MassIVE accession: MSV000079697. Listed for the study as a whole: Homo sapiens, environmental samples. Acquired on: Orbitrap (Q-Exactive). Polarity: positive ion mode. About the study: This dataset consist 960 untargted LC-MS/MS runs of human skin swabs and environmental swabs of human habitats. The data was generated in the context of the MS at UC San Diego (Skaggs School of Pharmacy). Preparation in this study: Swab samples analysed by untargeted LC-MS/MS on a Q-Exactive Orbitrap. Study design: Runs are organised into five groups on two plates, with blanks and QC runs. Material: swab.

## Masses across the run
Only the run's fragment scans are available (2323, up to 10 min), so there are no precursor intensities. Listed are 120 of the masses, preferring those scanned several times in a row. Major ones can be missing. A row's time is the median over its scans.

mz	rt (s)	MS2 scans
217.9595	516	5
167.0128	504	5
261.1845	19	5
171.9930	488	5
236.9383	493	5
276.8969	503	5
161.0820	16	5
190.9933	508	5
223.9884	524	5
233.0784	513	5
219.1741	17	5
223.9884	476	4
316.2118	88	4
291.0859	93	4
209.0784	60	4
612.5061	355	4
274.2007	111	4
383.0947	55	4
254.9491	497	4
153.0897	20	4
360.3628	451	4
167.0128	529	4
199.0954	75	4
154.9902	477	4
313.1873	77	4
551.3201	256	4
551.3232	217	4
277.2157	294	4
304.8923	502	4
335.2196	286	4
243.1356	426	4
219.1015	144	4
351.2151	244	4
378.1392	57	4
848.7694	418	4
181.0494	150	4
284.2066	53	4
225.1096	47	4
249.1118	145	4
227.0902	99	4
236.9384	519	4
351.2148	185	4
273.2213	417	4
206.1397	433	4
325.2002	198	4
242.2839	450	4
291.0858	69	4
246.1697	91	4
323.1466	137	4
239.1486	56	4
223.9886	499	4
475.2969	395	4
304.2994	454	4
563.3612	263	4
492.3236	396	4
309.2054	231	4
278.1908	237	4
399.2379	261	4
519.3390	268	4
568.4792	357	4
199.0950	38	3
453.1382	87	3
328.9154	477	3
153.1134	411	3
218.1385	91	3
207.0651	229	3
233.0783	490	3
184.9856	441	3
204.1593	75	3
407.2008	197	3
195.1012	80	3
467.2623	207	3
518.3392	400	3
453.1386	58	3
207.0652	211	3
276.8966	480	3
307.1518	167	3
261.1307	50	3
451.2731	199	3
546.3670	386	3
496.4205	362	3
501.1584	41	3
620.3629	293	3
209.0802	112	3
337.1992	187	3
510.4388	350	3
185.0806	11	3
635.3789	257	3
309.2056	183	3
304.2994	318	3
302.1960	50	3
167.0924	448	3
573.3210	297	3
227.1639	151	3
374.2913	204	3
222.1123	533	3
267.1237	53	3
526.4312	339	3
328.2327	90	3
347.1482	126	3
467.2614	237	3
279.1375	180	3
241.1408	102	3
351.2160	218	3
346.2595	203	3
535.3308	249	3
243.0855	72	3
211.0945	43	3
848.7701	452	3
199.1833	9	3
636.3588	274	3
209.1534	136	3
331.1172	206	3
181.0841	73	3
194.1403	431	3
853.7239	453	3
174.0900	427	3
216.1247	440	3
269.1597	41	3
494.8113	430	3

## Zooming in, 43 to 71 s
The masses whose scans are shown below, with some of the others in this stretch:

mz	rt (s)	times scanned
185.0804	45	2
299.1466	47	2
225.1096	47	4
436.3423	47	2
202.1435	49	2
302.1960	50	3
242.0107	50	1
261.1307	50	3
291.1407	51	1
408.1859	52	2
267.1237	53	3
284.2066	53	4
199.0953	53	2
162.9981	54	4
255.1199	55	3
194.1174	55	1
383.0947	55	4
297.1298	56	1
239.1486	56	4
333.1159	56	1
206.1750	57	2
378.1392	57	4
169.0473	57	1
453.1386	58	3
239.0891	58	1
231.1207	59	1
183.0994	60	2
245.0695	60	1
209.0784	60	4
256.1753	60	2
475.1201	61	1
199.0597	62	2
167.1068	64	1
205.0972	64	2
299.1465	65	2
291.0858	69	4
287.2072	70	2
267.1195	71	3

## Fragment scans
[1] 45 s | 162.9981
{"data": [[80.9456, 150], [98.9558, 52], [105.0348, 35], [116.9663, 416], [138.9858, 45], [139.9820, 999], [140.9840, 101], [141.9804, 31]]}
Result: Likely inorganic or metal-containing ion. (p = 0.80)

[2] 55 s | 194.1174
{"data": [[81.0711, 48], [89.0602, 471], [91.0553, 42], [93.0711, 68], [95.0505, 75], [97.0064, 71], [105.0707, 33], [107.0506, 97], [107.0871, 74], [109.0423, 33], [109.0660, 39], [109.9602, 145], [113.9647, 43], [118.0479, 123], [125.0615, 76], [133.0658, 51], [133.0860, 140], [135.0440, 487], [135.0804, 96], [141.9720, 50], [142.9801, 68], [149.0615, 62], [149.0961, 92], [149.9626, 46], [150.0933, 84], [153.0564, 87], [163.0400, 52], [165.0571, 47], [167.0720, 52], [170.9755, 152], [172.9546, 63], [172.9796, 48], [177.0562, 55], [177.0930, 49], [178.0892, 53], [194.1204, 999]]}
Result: Precursor loses CH3NO to 149.0961, C3H9N to 135.0440. Fragments with one fitting formula: 149.0961 C10H13O+, 89.0602 C4H9O2+. Often a marker: 89.0602 (polyethylene glycol unit); isomers are possible.

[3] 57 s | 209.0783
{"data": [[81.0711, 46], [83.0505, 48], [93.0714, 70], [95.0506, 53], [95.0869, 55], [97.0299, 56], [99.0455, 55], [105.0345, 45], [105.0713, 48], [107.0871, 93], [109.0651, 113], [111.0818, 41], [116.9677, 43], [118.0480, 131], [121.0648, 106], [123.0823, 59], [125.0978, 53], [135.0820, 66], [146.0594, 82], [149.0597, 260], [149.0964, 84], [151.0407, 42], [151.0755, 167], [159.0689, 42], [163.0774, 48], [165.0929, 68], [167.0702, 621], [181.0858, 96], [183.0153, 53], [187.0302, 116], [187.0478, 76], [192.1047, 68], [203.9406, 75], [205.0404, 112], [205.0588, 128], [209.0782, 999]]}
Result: Likely formula C9H14O4 ([M+Na]+, ion C9H14NaO4+). This scan alone may not settle the call. (p = 0.81)

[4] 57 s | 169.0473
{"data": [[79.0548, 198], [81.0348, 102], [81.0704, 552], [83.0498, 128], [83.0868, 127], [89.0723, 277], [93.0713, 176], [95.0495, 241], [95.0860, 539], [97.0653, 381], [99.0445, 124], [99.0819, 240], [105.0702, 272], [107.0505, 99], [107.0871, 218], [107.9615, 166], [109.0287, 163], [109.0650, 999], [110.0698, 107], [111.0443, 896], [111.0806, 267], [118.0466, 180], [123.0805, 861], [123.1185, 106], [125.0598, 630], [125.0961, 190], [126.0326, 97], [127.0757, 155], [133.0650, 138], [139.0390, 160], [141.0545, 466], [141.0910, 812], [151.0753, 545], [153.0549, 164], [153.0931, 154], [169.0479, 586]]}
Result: Tentative composition C6H10NaO4+. This scan alone may not settle the call. Some main peaks are unassigned, so the spectrum may be mixed.

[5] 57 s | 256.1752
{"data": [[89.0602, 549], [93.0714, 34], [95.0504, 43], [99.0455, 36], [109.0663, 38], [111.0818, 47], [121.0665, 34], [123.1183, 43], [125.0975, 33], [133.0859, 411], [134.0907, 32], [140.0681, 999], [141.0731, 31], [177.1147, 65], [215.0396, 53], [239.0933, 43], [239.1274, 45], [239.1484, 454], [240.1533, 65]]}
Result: Precursor loses NH3 to 239.1484. Composition C10H26NO6+; not identified further. This ion alone may not settle the call. (p = 0.94)

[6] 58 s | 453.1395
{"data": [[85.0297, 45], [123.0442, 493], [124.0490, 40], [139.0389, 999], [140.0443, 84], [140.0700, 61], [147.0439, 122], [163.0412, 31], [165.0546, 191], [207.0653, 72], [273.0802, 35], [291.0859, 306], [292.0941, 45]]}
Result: Precursor loses C6H10O5 to 291.0859. Assigned ions: 291.0859 C15H15O6+, 139.0389 C7H7O3+, 123.0442 C7H7O2+. Tentatively Catechin 7-O-glucopyranoside, OCC1OC(Oc2cc(O)c3c(c2)OC(c2ccc(O)c(O)c2)C(O)C3)C(O)C(O)C1O or a related isomer (C21H24O11, [M+H]+). (p = 0.50) Class: Flavonoids.

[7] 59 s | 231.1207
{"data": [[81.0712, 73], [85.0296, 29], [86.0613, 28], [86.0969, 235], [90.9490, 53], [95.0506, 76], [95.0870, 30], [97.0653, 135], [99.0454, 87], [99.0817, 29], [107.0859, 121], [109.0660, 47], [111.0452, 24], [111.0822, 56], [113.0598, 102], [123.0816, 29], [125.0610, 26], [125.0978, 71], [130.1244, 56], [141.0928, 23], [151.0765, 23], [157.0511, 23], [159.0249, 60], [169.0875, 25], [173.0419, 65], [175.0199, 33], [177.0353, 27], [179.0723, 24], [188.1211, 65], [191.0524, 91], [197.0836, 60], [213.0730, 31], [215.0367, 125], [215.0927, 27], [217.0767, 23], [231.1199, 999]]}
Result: Fragments with one fitting formula: 107.0859 C8H11+, 86.0969 C5H12N+. Often a marker: 86.0969 (leucine or isoleucine immonium); isomers are possible.

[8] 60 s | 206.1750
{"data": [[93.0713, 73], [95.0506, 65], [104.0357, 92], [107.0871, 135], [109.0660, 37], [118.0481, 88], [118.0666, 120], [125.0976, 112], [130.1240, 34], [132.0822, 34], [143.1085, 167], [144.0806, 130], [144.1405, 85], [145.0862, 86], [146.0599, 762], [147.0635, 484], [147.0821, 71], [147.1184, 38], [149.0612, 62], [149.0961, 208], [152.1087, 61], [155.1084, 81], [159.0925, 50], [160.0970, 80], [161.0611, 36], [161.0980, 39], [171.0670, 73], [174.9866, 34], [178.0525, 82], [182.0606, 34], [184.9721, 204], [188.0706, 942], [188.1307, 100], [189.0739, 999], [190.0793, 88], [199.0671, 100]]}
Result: Tentative composition C10H24NO3+. Some main peaks are unassigned, so the spectrum may be mixed.

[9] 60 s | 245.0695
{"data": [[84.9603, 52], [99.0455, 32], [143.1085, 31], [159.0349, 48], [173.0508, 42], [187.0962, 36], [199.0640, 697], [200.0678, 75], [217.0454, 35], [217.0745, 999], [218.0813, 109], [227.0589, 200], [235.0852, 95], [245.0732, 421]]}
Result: Likely metal adduct ion. (p = 0.85)

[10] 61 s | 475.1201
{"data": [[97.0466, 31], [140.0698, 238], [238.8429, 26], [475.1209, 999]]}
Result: Appears at about the same time as scan 6, and the two masses fit one molecule, C21H24O11, as [M+H]+ there and [M+Na]+ here. That would make the ion C21H24NaO11+.

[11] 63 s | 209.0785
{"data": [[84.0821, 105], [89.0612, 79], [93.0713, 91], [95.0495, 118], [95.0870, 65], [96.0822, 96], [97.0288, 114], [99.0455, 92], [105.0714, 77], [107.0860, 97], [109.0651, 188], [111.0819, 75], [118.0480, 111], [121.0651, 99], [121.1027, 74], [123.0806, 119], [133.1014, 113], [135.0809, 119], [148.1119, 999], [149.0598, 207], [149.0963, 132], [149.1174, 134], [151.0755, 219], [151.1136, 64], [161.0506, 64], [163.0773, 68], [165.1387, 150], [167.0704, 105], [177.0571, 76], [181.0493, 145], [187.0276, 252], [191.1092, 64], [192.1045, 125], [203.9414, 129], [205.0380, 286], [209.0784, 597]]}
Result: Fragments with one fitting formula: 109.0651 C7H9O+, 107.0860 C8H11+, 97.0288 C5H5O2+, 95.0495 C6H7O+.

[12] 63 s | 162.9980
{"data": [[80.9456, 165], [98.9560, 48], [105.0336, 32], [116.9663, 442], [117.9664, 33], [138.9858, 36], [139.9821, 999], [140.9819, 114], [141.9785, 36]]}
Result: Likely inorganic or metal-containing ion. (p = 0.80)

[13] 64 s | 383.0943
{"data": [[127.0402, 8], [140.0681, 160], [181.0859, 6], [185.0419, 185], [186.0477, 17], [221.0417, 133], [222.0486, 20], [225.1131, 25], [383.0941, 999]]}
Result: Precursor loses C6H10O5 to 221.0417. Peaks explained: 225.1131 C12H17O4+, 221.0417 C9H10NaO5+, 185.0419 C6H10NaO5+. Likely formula C15H20O10 ([M+Na]+, ion C15H20NaO10+). (p = 0.98).
Ranked candidates for C15H20O10 [M+Na]+: Benzoic acid + 1O, 2MeO, O-Hex, COc1cc(C(=O)OC2OC(CO)C(O)C(O)C2O)cc(OC)c1O, p=0.11; Glucosyringic acid, COc1cc(C(=O)O)cc(OC)c1OC1OC(CO)C(O)C(O)C1O, p=0.10; COc1cc(C(=O)OC2OC(CO)C(O)C(O)C2O)cc(O)c1OC, p=0.06; none of these, p=0.73

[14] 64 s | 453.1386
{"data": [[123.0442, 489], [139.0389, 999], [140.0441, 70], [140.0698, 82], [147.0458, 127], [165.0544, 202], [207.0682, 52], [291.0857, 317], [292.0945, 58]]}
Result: Precursor loses C6H10O5 to 291.0857. Peaks explained: 291.0857 C15H15O6+, 165.0544 C9H9O3+, 139.0389 C7H7O3+, 123.0442 C7H7O2+. Tentatively Catechin 7-O-glucopyranoside, OCC1OC(Oc2cc(O)c3c(c2)OC(c2ccc(O)c(O)c2)C(O)C3)C(O)C(O)C1O or a related isomer (C21H24O11, [M+H]+). (p = 0.50) Class: Flavonoids.

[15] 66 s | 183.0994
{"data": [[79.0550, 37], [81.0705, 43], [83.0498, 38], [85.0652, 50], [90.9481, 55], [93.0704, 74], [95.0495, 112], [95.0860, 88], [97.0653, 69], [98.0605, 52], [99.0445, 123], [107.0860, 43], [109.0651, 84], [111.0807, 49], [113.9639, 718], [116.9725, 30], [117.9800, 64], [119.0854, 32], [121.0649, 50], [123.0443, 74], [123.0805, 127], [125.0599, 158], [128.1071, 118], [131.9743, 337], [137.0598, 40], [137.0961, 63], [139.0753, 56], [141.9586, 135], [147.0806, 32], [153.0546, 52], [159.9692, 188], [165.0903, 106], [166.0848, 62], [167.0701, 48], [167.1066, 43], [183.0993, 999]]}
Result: Tentative composition C6H11N6O+. This scan alone may not settle the call. Some main peaks are unassigned, so the spectrum may be mixed.

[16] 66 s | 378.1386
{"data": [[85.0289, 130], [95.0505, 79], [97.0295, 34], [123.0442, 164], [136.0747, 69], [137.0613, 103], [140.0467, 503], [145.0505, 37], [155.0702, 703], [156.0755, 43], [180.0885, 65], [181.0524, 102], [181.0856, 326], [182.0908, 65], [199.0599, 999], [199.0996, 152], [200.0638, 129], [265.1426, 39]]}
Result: Comes out with scan 13, and together they fit one molecule, C15H20O10, as [M+Na]+ there and [M+NH4]+ here. Glucosyringic acid, COc1cc(C(=O)O)cc(OC)c1OC1OC(CO)C(O)C(O)C1O or a close isomer (C15H20O10, [M+NH4]+). (p = 0.94).
Ranked candidates for C15H20O10 [M+NH4]+: Glucosyringic acid, COc1cc(C(=O)O)cc(OC)c1OC1OC(CO)C(O)C(O)C1O, p=0.35; Benzoic acid + 1O, 2MeO, O-Hex, COc1cc(C(=O)OC2OC(CO)C(O)C(O)C2O)cc(OC)c1O, p=0.18; none of these, p=0.47

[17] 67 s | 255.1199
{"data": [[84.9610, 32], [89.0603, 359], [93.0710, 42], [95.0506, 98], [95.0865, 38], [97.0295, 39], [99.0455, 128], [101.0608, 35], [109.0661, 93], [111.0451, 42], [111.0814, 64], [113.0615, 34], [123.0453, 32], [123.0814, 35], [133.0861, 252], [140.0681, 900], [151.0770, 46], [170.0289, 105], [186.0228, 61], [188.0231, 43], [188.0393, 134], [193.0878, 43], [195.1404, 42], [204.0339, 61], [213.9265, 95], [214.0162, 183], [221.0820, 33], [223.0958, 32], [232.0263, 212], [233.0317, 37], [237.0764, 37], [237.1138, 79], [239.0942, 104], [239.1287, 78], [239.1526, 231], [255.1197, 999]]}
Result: Fragments with one fitting formula: 133.0861 C6H13O3+, 89.0603 C4H9O2+. Often a marker: 133.0861 (polyethylene glycol unit), 89.0603 (polyethylene glycol unit); isomers are possible.

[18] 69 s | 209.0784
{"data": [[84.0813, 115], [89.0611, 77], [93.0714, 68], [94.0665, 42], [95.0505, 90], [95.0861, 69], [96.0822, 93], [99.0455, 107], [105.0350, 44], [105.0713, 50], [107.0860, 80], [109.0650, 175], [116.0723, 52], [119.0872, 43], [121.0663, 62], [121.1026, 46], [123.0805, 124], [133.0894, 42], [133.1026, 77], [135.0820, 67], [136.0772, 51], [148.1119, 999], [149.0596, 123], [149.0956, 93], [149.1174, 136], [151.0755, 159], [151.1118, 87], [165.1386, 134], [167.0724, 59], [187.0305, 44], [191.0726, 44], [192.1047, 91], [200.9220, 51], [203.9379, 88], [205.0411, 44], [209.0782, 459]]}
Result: Fragments with one fitting formula: 109.0650 C7H9O+, 107.0860 C8H11+, 95.0861 C7H11+.

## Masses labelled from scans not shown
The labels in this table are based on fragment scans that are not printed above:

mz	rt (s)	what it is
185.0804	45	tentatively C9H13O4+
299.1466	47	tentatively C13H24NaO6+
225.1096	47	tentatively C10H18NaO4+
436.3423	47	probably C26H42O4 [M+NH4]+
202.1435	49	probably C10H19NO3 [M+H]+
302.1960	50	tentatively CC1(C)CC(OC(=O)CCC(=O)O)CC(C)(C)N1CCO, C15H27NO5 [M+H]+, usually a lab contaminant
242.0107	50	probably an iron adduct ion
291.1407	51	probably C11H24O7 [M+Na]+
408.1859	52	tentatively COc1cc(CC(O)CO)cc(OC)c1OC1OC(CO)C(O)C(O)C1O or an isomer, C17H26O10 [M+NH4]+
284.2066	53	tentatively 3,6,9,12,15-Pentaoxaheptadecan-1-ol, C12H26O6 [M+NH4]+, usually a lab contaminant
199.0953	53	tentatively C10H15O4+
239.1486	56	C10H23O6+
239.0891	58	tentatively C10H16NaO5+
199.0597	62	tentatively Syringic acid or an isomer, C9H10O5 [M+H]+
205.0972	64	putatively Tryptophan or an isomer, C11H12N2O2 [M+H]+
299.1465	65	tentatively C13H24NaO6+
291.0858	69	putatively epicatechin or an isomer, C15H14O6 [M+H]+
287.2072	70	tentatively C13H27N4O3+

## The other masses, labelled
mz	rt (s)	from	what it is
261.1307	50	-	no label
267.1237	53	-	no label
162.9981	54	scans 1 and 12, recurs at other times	probably an inorganic or metal-containing ion (perhaps background, or a peak's tail)
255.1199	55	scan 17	no label
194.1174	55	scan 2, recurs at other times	no label (perhaps background, or a peak's tail)
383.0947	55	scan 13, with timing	probably [M+Na]+ of the molecule that gives 378.1392 (Glucosyringic acid or an isomer)
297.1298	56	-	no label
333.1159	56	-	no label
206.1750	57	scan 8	tentatively C10H24NO3+ (the spectrum may be mixed)
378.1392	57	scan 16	Glucosyringic acid or an isomer, C15H20O10 [M+NH4]+
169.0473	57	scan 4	tentatively C6H10NaO4+ (the spectrum may be mixed)
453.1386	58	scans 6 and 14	tentatively Catechin 7-O-glucopyranoside or an isomer, C21H24O11 [M+H]+
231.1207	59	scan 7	no label
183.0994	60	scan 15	tentatively C6H11N6O+ (the spectrum may be mixed)
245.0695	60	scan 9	probably a metal adduct ion
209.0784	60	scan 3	probably C9H14O4 [M+Na]+
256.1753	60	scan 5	probably C10H26NO6+
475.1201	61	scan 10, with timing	probably [M+Na]+ of the molecule that gives 453.1386 (tentatively Catechin 7-O-glucopyranoside or an isomer)
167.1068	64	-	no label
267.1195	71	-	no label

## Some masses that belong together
- At 57 s, 2 masses probably come from one molecule, Glucosyringic acid or an isomer (C15H20O10): 378.1392 [M+NH4]+ and 383.0947 [M+Na]+.
- At 58 s, 2 masses probably come from one molecule, tentatively Catechin 7-O-glucopyranoside or an isomer (C21H24O11): 453.1386 [M+H]+ and 475.1201 [M+Na]+.